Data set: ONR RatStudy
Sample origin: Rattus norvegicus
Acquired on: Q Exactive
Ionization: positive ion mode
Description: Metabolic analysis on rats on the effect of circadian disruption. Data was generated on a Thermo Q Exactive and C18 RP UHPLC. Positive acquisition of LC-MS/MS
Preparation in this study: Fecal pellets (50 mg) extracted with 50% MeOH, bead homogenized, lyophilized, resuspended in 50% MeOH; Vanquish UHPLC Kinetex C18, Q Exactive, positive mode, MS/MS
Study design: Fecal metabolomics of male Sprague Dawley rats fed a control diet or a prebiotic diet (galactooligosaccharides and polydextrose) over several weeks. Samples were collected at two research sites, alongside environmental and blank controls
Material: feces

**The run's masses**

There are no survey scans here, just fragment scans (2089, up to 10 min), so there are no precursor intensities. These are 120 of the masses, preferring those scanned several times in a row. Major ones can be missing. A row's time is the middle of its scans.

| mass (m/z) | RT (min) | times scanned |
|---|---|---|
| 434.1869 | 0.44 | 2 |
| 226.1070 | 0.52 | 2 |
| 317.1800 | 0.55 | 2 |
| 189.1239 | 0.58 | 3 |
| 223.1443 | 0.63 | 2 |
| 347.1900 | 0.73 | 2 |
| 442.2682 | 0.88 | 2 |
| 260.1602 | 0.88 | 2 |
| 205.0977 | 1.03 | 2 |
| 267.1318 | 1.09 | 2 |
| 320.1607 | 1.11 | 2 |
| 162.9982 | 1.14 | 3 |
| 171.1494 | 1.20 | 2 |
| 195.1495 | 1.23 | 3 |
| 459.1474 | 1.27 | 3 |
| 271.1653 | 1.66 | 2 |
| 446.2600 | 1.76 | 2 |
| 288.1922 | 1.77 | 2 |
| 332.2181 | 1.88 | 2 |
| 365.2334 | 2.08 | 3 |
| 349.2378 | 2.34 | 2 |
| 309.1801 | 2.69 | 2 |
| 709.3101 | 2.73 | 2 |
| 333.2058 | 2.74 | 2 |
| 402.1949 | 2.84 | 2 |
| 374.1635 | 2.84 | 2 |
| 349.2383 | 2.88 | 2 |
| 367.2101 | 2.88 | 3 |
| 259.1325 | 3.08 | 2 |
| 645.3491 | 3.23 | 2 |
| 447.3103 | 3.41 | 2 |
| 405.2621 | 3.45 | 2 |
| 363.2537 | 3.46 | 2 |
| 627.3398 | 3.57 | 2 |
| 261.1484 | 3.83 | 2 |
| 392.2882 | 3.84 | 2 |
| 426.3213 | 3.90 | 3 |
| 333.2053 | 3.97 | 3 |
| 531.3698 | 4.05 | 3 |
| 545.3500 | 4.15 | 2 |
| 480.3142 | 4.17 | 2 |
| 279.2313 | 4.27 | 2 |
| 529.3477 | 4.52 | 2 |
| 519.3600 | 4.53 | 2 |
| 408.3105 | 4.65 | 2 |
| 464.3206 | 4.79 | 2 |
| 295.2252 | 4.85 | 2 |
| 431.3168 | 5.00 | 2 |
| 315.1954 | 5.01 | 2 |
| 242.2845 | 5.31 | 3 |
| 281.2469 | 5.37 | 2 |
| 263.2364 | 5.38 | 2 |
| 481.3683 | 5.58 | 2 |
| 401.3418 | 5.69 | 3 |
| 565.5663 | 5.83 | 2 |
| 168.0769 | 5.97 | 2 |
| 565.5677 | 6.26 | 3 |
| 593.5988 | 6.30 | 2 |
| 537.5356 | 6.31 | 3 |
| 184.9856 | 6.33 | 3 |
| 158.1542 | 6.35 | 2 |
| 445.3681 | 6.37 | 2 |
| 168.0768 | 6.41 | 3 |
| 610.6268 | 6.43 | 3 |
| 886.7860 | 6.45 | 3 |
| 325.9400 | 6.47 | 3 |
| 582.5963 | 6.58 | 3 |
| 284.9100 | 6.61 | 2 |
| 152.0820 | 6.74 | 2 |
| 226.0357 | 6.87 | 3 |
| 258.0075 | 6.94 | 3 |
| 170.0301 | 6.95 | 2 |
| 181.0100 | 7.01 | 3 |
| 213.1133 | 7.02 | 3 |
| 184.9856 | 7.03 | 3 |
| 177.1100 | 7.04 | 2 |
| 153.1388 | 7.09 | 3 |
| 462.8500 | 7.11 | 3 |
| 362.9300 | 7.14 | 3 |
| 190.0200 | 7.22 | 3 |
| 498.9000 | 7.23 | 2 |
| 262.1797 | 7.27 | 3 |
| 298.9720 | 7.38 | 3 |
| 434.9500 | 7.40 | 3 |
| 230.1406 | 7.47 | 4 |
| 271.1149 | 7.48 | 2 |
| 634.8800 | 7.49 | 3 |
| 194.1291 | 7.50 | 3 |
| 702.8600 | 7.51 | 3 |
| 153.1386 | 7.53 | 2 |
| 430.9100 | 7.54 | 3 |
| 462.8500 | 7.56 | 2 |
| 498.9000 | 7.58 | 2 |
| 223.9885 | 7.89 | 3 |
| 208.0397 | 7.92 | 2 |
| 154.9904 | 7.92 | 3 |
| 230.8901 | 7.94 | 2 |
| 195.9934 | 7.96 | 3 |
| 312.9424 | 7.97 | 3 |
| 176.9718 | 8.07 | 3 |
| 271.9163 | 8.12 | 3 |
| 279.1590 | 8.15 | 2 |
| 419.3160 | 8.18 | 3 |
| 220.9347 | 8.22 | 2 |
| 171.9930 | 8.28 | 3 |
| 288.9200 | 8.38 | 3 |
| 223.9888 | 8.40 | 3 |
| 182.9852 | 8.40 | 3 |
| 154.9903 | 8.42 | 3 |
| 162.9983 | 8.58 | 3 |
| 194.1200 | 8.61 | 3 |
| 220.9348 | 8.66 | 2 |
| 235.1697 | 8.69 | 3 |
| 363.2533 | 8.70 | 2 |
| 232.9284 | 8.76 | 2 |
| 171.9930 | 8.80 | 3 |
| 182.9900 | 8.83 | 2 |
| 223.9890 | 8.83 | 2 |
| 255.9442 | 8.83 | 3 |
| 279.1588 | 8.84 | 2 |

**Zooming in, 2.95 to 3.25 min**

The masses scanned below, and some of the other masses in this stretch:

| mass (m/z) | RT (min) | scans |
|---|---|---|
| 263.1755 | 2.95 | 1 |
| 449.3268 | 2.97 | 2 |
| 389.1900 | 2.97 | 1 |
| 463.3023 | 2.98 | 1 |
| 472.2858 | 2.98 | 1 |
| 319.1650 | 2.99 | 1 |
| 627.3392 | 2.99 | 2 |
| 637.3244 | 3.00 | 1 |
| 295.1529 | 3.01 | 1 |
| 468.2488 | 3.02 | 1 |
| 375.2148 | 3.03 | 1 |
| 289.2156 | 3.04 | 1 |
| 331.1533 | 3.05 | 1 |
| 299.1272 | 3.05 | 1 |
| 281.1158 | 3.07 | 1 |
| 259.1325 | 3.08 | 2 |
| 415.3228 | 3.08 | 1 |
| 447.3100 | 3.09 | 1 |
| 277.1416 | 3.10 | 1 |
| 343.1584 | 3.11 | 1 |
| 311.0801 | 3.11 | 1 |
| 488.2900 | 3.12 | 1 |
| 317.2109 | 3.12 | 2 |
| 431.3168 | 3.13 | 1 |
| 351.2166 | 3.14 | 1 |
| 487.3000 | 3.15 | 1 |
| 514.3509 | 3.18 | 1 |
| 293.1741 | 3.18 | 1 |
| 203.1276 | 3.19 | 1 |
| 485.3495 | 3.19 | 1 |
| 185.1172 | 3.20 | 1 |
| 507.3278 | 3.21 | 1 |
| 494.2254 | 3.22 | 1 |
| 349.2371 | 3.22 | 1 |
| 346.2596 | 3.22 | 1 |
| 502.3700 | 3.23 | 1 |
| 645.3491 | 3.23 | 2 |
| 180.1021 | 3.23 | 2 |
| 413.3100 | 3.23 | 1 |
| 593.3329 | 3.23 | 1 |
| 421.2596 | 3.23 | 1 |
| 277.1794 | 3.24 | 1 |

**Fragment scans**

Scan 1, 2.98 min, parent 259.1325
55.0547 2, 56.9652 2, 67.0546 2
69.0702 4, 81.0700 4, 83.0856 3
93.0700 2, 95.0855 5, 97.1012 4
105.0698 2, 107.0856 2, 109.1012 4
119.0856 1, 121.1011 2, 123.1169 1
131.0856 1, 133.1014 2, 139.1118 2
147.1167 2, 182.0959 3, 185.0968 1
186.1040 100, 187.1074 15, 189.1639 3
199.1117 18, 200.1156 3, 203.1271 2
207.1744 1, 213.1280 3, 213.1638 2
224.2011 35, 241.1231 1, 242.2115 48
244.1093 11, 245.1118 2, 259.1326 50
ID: Ion C16H19O3+, likely [M+H]+ of C16H18O3; structure open.
Fragment ions:
- 81.0700: C6H9+ loss of C10H10O3
- 95.0855: C7H11+ loss of C9H8O3
- 109.1012: C8H13+ loss of C8H6O3
- 186.1040: C13H14O+•
- 199.1117: C14H15O+ loss of C2H4O2
- 244.1093: C15H16O3+•
- 259.1326: C16H19O3+ (precursor)

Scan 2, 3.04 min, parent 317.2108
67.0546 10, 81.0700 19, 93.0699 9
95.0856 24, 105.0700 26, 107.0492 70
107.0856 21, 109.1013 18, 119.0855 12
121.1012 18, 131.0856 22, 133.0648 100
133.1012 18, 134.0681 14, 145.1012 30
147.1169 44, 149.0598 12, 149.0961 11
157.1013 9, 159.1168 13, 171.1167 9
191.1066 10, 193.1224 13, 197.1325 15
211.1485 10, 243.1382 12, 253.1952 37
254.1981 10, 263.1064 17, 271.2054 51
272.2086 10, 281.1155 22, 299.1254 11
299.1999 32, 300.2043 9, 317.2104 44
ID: Composition C20H29O3+; not identified further.
Fragment ions:
- 67.0546: C5H7+
- 81.0700: C6H9+
- 93.0699: C7H9+
- 95.0856: C7H11+
- 105.0700: C8H9+
- 107.0492: C7H7O+
- 107.0856: C8H11+
- 109.1013: C8H13+
- 119.0855: C9H11+ loss of C11H18O3
- 121.1012: C9H13+ loss of C11H16O3
- 131.0856: C10H11+ loss of C10H18O3
- 133.0648: C9H9O+ loss of C11H20O2
- 133.1012: C10H13+ loss of C10H16O3
- 145.1012: C11H13+ loss of C9H16O3
- 147.1169: C11H15+ loss of C9H14O3
- 149.0598: C9H9O2+ loss of C11H20O
- 149.0961: C10H13O+ loss of C10H16O2
- 157.1013: C12H13+ loss of C8H16O3
- 159.1168: C12H15+ loss of C8H14O3
- 171.1167: C13H15+ loss of C7H14O3
- 191.1066: C12H15O2+ loss of C8H14O
- 193.1224: C12H17O2+ loss of C8H12O
- 197.1325: C15H17+ loss of C5H12O3
- 211.1485: C16H19+ loss of C4H10O3
- 243.1382: C16H19O2+ loss of C4H10O
- 253.1952: C19H25+ loss of CH2O2 + H2O
- 271.2054: C19H27O+ loss of CH2O2
- 299.1999: C20H27O2+ loss of H2O
- 317.2104: C20H29O3+ (precursor)

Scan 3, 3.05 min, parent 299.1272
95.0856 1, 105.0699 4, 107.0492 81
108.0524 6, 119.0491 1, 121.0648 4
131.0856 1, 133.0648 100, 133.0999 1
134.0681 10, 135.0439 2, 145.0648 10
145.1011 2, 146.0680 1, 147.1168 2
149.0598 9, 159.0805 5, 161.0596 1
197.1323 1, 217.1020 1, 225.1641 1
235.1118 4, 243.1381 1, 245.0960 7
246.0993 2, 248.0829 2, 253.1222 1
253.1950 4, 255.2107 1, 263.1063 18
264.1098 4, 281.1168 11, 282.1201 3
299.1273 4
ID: [M+H]+ of Enterolactone (C18H18O4); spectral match. O=C1OCC(Cc2cccc(O)c2)C1Cc1cccc(O)c1 No standard was run, so an isomer is possible.
Fragment ions:
- 105.0699: C8H9+ loss of C10H10O4
- 107.0492: C7H7O+ loss of C11H12O3
- 119.0491: C8H7O+ loss of C10H12O3
- 121.0648: C8H9O+ loss of C10H10O3
- 133.0648: C9H9O+ loss of C9H10O3
- 135.0439: C8H7O2+ loss of C10H12O2
- 145.0648: C10H9O+ loss of C8H10O3
- 149.0598: C9H9O2+ loss of C9H10O2
- 159.0805: C11H11O+ loss of C7H8O3
- 161.0596: C10H9O2+ loss of C8H10O2
- 217.1020: C17H13+
- 235.1118: C17H15O+ loss of CH2O2 + H2O
- 245.0960: C18H13O+ loss of 3 H2O
- 253.1222: C17H17O2+ loss of CH2O2
- 263.1063: C18H15O2+ loss of 2 H2O
- 281.1168: C18H17O3+ loss of H2O
- 299.1273: C18H19O4+ (precursor)

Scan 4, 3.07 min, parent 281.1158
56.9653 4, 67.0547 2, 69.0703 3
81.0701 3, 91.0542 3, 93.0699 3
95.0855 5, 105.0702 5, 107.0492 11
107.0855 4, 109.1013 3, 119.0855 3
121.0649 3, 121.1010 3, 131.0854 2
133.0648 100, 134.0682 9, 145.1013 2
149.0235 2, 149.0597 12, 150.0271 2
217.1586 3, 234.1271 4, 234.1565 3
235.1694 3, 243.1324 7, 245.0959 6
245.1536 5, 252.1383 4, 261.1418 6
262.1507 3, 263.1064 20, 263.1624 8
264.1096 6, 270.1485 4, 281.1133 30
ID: Comes out with scan 3, and the two masses fit one molecule, C18H18O4, as [M+H]+ there and [M+H-H2O]+ here. The ion is then C18H17O3+.
Fragment ions:
- 95.0855: C7H11+ loss of C11H6O3
- 105.0702: C8H9+ loss of C10H8O3
- 107.0492: C7H7O+ loss of C11H10O2
- 133.0648: C9H9O+ loss of C9H8O2
- 149.0597: C9H9O2+ loss of C9H8O
- 245.0959: C18H13O+ loss of 2 H2O
- 263.1064: C18H15O2+ loss of H2O

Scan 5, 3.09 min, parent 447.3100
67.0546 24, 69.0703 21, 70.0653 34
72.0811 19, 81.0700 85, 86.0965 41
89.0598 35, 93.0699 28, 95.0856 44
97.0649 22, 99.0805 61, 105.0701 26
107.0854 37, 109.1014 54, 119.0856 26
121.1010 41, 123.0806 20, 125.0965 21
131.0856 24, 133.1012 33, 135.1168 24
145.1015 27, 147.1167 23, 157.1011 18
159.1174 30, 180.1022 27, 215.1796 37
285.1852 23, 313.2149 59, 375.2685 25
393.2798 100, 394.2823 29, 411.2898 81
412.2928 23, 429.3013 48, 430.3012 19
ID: Losses from the precursor: H2O to 429.3013, 2 H2O to 411.2898, 3 H2O to 393.2798. By mass alone: 159.1174 C12H15+, 157.1011 C12H13+, 147.1167 C11H15+, 145.1015 C11H13+, 135.1168 C10H15+, 133.1012 C10H13+, 131.0856 C10H11+, 121.1010 C9H13+, 119.0856 C9H11+, 109.1014 C8H13+, 107.0854 C8H11+, 105.0701 C8H9+, 95.0856 C7H11+, 93.0699 C7H9+, 89.0598 C4H9O2+, 86.0965 C5H12N+, 81.0700 C6H9+, 72.0811 C4H10N+, 70.0653 C4H8N+, 69.0703 C5H9+, 67.0546 C5H7+. No confident formula. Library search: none.

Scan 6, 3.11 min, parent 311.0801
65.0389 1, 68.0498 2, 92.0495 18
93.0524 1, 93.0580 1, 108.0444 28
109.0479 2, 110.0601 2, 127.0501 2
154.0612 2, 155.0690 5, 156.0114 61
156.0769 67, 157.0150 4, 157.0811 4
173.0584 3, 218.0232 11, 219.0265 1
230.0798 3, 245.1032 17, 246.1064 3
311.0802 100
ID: Level 2: Sulfadimethoxine | C12H14N4O4S | [M+H]+ | COc1cc(NS(=O)(=O)c2ccc(N)cc2)nc(OC)n1 Alternative with the same formula: Sulfadoxine (COc1ncnc(NS(=O)(=O)c2ccc(N)cc2)c1OC).
Fragment ions:
- 65.0389: C5H5+
- 92.0495: C6H6N+
- 108.0444: C6H6NO+
- 110.0601: C6H8NO+
- 127.0501: C5H7N2O2+ loss of C7H8N2O2S
- 154.0612: C6H8N3O2+ loss of C6H7NO2S
- 156.0114: C6H6NO2S+ loss of C6H9N3O2
- 156.0769: C6H10N3O2+ loss of C6H5NO2S
- 218.0232: C6H8N3O4S+ loss of C6H7N
- 245.1032: C12H13N4O2+ loss of H2O2S
- 311.0802: C12H15N4O4S+ (precursor)

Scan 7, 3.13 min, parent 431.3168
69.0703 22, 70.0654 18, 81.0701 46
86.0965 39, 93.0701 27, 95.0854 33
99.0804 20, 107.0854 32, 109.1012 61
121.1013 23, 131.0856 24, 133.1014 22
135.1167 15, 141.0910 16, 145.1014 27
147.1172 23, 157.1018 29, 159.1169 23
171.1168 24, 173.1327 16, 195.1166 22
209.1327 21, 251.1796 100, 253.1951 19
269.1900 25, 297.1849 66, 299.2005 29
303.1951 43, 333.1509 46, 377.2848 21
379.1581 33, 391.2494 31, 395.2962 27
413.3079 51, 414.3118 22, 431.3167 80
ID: Losses from the precursor: H2O to 413.3079, 2 H2O to 395.2962, 3 H2O to 377.2848. By mass alone: 173.1327 C13H17+, 171.1168 C13H15+, 159.1169 C12H15+, 157.1018 C12H13+, 147.1172 C11H15+, 145.1014 C11H13+, 135.1167 C10H15+, 133.1014 C10H13+, 131.0856 C10H11+, 121.1013 C9H13+, 109.1012 C8H13+, 107.0854 C8H11+, 95.0854 C7H11+, 93.0701 C7H9+, 86.0965 C5H12N+, 81.0701 C6H9+, 70.0654 C4H8N+, 69.0703 C5H9+. No confident formula. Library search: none.

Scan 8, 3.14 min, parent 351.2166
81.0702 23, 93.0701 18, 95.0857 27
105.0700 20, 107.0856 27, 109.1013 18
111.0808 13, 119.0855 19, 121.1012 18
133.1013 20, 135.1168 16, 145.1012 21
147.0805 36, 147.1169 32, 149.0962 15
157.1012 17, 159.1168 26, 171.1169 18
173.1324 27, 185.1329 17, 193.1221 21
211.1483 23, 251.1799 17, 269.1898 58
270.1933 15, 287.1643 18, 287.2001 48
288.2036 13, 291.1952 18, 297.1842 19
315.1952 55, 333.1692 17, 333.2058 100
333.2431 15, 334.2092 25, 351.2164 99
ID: Composition C20H31O5+; not identified further.
Fragment ions:
- 81.0702: C6H9+
- 93.0701: C7H9+
- 95.0857: C7H11+
- 105.0700: C8H9+
- 107.0856: C8H11+
- 109.1013: C8H13+
- 111.0808: C7H11O+
- 119.0855: C9H11+
- 121.1012: C9H13+
- 133.1013: C10H13+
- 135.1168: C10H15+
- 145.1012: C11H13+
- 147.0805: C10H11O+
- 147.1169: C11H15+
- 149.0962: C10H13O+
- 157.1012: C12H13+ loss of C8H18O5
- 159.1168: C12H15+ loss of C8H16O5
- 171.1169: C13H15+ loss of C7H16O5
- 173.1324: C13H17+ loss of C7H14O5
- 185.1329: C14H17+ loss of C6H14O5
- 193.1221: C12H17O2+ loss of C8H14O3
- 251.1799: C19H23+
- 269.1898: C19H25O+
- 287.1643: C18H23O3+
- 287.2001: C19H27O2+ loss of CH2O2 + H2O
- 291.1952: C18H27O3+ loss of C2H4O2
- 297.1842: C20H25O2+ loss of 3 H2O
- 315.1952: C20H27O3+ loss of 2 H2O
- 333.2058: C20H29O4+ loss of H2O
- 351.2164: C20H31O5+ (precursor)

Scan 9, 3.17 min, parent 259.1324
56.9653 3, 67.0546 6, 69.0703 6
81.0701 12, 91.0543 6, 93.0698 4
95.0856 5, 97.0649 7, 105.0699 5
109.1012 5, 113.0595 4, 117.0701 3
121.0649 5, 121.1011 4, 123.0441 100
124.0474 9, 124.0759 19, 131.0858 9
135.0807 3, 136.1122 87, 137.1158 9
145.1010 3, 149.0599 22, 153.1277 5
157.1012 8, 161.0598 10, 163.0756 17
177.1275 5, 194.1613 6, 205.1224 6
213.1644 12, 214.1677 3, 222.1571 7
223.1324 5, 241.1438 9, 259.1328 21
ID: Composition C16H19O3+; not identified further.
Fragment ions:
- 67.0546: C5H7+ loss of C11H12O3
- 69.0703: C5H9+ loss of C11H10O3
- 81.0701: C6H9+ loss of C10H10O3
- 91.0543: C7H7+ loss of C9H12O3
- 95.0856: C7H11+ loss of C9H8O3
- 97.0649: C6H9O+ loss of C10H10O2
- 105.0699: C8H9+ loss of C8H10O3
- 109.1012: C8H13+ loss of C8H6O3
- 121.0649: C8H9O+ loss of C8H10O2
- 123.0441: C7H7O2+ loss of C9H12O
- 131.0858: C10H11+ loss of C6H8O3
- 149.0599: C9H9O2+ loss of C7H10O
- 157.1012: C12H13+ loss of C4H6O3
- 161.0598: C10H9O2+ loss of C6H10O
- 163.0756: C10H11O2+ loss of C6H8O
- 177.1275: C12H17O+ loss of C4H2O2
- 205.1224: C13H17O2+ loss of C3H2O
- 259.1328: C16H19O3+ (precursor)

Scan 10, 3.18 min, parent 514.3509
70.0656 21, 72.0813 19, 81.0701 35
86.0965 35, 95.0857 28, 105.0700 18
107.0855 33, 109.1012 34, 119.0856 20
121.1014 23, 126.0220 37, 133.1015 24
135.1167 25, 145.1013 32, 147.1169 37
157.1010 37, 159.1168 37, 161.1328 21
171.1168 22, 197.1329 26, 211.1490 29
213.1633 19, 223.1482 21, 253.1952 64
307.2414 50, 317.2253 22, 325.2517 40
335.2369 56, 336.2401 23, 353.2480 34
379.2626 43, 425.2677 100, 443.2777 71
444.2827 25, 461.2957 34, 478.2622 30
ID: By mass alone: 171.1168 C13H15+, 161.1328 C12H17+, 159.1168 C12H15+, 157.1010 C12H13+, 147.1169 C11H15+, 145.1013 C11H13+, 135.1167 C10H15+, 133.1015 C10H13+, 121.1014 C9H13+, 119.0856 C9H11+, 109.1012 C8H13+, 107.0855 C8H11+, 105.0700 C8H9+, 95.0857 C7H11+, 86.0965 C5H12N+, 81.0701 C6H9+, 72.0813 C4H10N+, 70.0656 C4H8N+. Candidate ion formulas, none certain: C31H48NO5+ 0.39. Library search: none.

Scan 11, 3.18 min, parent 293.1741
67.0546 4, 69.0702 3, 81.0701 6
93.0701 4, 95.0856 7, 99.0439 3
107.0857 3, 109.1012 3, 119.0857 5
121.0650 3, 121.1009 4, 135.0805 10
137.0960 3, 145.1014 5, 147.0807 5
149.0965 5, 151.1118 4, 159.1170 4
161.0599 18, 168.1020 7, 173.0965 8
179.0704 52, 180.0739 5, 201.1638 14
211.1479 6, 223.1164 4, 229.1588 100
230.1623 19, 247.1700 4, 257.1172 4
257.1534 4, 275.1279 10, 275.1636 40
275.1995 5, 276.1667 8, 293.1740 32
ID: Tentative composition C17H25O4+.
Fragment ions:
- 67.0546: C5H7+
- 81.0701: C6H9+
- 95.0856: C7H11+ loss of C10H14O4
- 119.0857: C9H11+ loss of C8H14O4
- 135.0805: C9H11O+ loss of C8H14O3
- 145.1014: C11H13+ loss of C6H12O4
- 147.0807: C10H11O+ loss of C7H14O3
- 149.0965: C10H13O+ loss of C7H12O3
- 151.1118: C10H15O+ loss of C7H10O3
- 161.0599: C10H9O2+ loss of C7H16O2
- 173.0965: C12H13O+ loss of C5H12O3
- 179.0704: C10H11O3+ loss of C7H14O
- 201.1638: C15H21+ loss of C2H4O4
- 211.1479: C16H19+
- 229.1588: C16H21O+ loss of CH2O2 + H2O
- 257.1534: C17H21O2+ loss of 2 H2O
- 275.1636: C17H23O3+ loss of H2O
- 293.1740: C17H25O4+ (precursor)

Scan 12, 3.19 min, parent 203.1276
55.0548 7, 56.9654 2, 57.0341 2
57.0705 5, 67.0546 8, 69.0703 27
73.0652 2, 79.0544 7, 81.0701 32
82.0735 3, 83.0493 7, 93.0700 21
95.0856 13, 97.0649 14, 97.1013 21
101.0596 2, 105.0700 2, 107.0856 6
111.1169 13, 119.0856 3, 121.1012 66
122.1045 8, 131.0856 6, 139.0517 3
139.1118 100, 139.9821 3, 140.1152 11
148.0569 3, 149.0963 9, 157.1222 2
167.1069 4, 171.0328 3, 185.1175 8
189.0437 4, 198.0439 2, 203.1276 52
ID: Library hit: Sebacic acid; C10H18O4; [M+H]+; C(CCCCCCC(=O)O)CC(=O)O. In shorthand, FA 10:1;O2.
Fragment ions:
- 55.0548: C4H7+ loss of C6H12O4
- 67.0546: C5H7+ loss of C5H12O4
- 69.0703: C5H9+ loss of C5H10O4
- 79.0544: C6H7+
- 81.0701: C6H9+ loss of C4H10O4
- 83.0493: C5H7O+ loss of C5H12O3
- 93.0700: C7H9+
- 95.0856: C7H11+ loss of C3H8O4
- 97.0649: C6H9O+ loss of C4H10O3
- 97.1013: C7H13+ loss of C3H6O4
- 107.0856: C8H11+
- 111.1169: C8H15+ loss of C2H4O4
- 121.1012: C9H13+
- 131.0856: C10H11+
- 139.1118: C9H15O+ loss of CH2O2 + H2O
- 149.0963: C10H13O+ loss of 3 H2O
- 203.1276: C10H19O4+ (precursor)

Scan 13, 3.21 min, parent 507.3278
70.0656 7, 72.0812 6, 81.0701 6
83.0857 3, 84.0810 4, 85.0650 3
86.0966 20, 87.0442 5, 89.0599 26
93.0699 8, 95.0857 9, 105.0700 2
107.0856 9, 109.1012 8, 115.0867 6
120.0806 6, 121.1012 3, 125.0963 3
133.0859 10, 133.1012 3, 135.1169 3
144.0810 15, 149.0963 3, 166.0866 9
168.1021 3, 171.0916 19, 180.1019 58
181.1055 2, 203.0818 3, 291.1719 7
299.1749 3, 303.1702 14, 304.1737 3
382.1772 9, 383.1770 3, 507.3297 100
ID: By mass alone: 171.0916 C11H11N2+, 144.0810 C10H10N+, 133.1012 C10H13+, 121.1012 C9H13+, 120.0806 C8H10N+, 115.0867 C5H11N2O+, 109.1012 C8H13+, 107.0856 C8H11+, 95.0857 C7H11+, 93.0699 C7H9+, 89.0599 C4H9O2+, 87.0442 C4H7O2+, 86.0966 C5H12N+, 84.0810 C5H10N+, 81.0701 C6H9+, 72.0812 C4H10N+, 70.0656 C4H8N+. Candidate ion formulas, none certain: C24H47N2O9+ 0.13. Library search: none.

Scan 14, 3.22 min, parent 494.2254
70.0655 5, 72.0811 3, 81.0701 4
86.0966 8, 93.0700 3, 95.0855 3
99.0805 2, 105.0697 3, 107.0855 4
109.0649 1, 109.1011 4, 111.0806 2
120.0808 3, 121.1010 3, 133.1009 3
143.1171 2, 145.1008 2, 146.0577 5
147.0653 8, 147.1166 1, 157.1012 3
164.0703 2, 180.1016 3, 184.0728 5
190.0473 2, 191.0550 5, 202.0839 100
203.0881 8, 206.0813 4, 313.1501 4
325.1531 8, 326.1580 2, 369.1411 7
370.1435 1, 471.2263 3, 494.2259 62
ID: By mass alone: 86.0966 C5H12N+, 70.0655 C4H8N+. Candidate ion formulas, none certain: C21H36NO12+ 0.22. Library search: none.

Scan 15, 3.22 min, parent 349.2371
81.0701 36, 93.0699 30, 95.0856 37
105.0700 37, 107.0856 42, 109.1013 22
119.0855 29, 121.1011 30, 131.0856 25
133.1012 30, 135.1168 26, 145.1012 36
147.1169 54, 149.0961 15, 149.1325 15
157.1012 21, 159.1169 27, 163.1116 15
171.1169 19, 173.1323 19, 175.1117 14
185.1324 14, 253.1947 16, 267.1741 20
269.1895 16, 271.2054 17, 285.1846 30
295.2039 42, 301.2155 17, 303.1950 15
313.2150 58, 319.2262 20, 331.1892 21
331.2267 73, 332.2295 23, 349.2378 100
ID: Composition C21H33O4+; not identified further.
Fragment ions:
- 81.0701: C6H9+
- 93.0699: C7H9+
- 95.0856: C7H11+
- 105.0700: C8H9+
- 107.0856: C8H11+
- 109.1013: C8H13+
- 119.0855: C9H11+
- 121.1011: C9H13+
- 131.0856: C10H11+
- 133.1012: C10H13+
- 135.1168: C10H15+
- 145.1012: C11H13+
- 147.1169: C11H15+
- 149.0961: C10H13O+
- 149.1325: C11H17+
- 157.1012: C12H13+ loss of C9H20O4
- 159.1169: C12H15+ loss of C9H18O4
- 163.1116: C11H15O+ loss of C10H18O3
- 171.1169: C13H15+ loss of C8H18O4
- 173.1323: C13H17+ loss of C8H16O4
- 175.1117: C12H15O+ loss of C9H18O3
- 185.1324: C14H17+ loss of C7H16O4
- 253.1947: C19H25+
- 267.1741: C19H23O+
- 269.1895: C19H25O+
- 271.2054: C19H27O+ loss of C2H6O3
- 285.1846: C19H25O2+
- 295.2039: C21H27O+ loss of 3 H2O
- 301.2155: C20H29O2+ loss of CH4O2
- 303.1950: C19H27O3+ loss of C2H6O
- 313.2150: C21H29O2+ loss of 2 H2O
- 319.2262: C20H31O3+ loss of CH2O
- 331.2267: C21H31O3+ loss of H2O
- 349.2378: C21H33O4+ (precursor)

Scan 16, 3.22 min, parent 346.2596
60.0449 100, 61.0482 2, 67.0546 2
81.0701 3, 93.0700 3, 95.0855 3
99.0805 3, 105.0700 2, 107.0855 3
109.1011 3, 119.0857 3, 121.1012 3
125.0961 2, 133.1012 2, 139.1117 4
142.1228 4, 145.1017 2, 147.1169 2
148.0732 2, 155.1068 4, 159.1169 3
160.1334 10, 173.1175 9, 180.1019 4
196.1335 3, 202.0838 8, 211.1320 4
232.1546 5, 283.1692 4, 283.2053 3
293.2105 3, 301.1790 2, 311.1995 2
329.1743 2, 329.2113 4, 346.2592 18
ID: Tentative composition C18H36NO5+. This scan alone may not settle the call.
Fragment ions:
- 60.0449: C2H6NO+
- 139.1117: C9H15O+
- 155.1068: C9H15O2+ loss of C9H21NO3
- 160.1334: C8H18NO2+ loss of C10H18O3
- 173.1175: C9H17O3+ loss of C9H19NO2
- 180.1019: C10H14NO2+
- 232.1546: C11H22NO4+ loss of C7H14O
- 346.2592: C18H36NO5+ (precursor)

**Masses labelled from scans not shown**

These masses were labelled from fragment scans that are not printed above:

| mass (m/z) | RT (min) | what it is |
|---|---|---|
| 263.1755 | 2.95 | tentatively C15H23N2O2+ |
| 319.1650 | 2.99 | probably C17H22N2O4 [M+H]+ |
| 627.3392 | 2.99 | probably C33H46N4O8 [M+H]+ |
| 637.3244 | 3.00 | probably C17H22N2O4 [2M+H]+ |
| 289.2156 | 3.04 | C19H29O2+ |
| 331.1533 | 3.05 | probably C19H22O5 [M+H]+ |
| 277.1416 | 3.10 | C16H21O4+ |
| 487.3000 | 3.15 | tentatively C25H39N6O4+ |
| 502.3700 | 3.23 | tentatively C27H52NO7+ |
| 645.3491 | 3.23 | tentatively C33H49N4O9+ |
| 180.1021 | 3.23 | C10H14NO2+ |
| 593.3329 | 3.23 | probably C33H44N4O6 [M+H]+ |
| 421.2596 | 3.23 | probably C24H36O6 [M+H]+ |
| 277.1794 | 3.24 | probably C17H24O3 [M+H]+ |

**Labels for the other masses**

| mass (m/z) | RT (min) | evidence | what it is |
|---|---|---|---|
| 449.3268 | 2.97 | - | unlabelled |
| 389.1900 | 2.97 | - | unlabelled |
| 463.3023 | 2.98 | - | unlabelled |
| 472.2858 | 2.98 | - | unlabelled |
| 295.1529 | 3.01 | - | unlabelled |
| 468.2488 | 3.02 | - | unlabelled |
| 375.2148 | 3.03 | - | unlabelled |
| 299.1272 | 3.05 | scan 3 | putatively Enterolactone, C18H18O4 [M+H]+ |
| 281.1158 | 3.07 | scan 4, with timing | probably [M+H-H2O]+ of the molecule that gives 299.1272 (putatively Enterolactone) |
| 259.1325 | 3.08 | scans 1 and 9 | probably C16H18O3 [M+H]+ |
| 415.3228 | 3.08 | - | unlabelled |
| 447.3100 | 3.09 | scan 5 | unlabelled |
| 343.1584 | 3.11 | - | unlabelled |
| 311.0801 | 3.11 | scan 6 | putatively Sulfadimethoxine or an isomer, C12H14N4O4S [M+H]+, often an added standard |
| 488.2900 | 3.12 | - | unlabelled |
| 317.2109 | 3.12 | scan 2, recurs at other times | C20H29O3+ (perhaps background, or a peak's tail) |
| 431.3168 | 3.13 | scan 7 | unlabelled |
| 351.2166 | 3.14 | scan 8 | C20H31O5+ |
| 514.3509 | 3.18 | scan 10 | unlabelled |
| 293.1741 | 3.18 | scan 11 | tentatively C17H25O4+ |
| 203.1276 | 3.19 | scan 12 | putatively Sebacic acid, C10H18O4 [M+H]+ |
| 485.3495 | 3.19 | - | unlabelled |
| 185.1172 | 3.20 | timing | probably [M+H-H2O]+ of the molecule that gives 203.1276 (putatively Sebacic acid) |
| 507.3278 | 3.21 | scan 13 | unlabelled |
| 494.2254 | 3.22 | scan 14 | unlabelled |
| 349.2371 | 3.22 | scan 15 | C21H33O4+ |
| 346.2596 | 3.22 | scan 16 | tentatively C18H36NO5+ |
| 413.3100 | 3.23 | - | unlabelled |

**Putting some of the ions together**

- At 3.05 min, 2 masses probably come from one molecule, putatively Enterolactone (C18H18O4): 299.1272 [M+H]+ and 281.1158 [M+H-H2O]+.
- At 3.19 min, 2 masses probably come from one molecule, putatively Sebacic acid (C10H18O4): 203.1276 [M+H]+ and 185.1172 [M+H-H2O]+.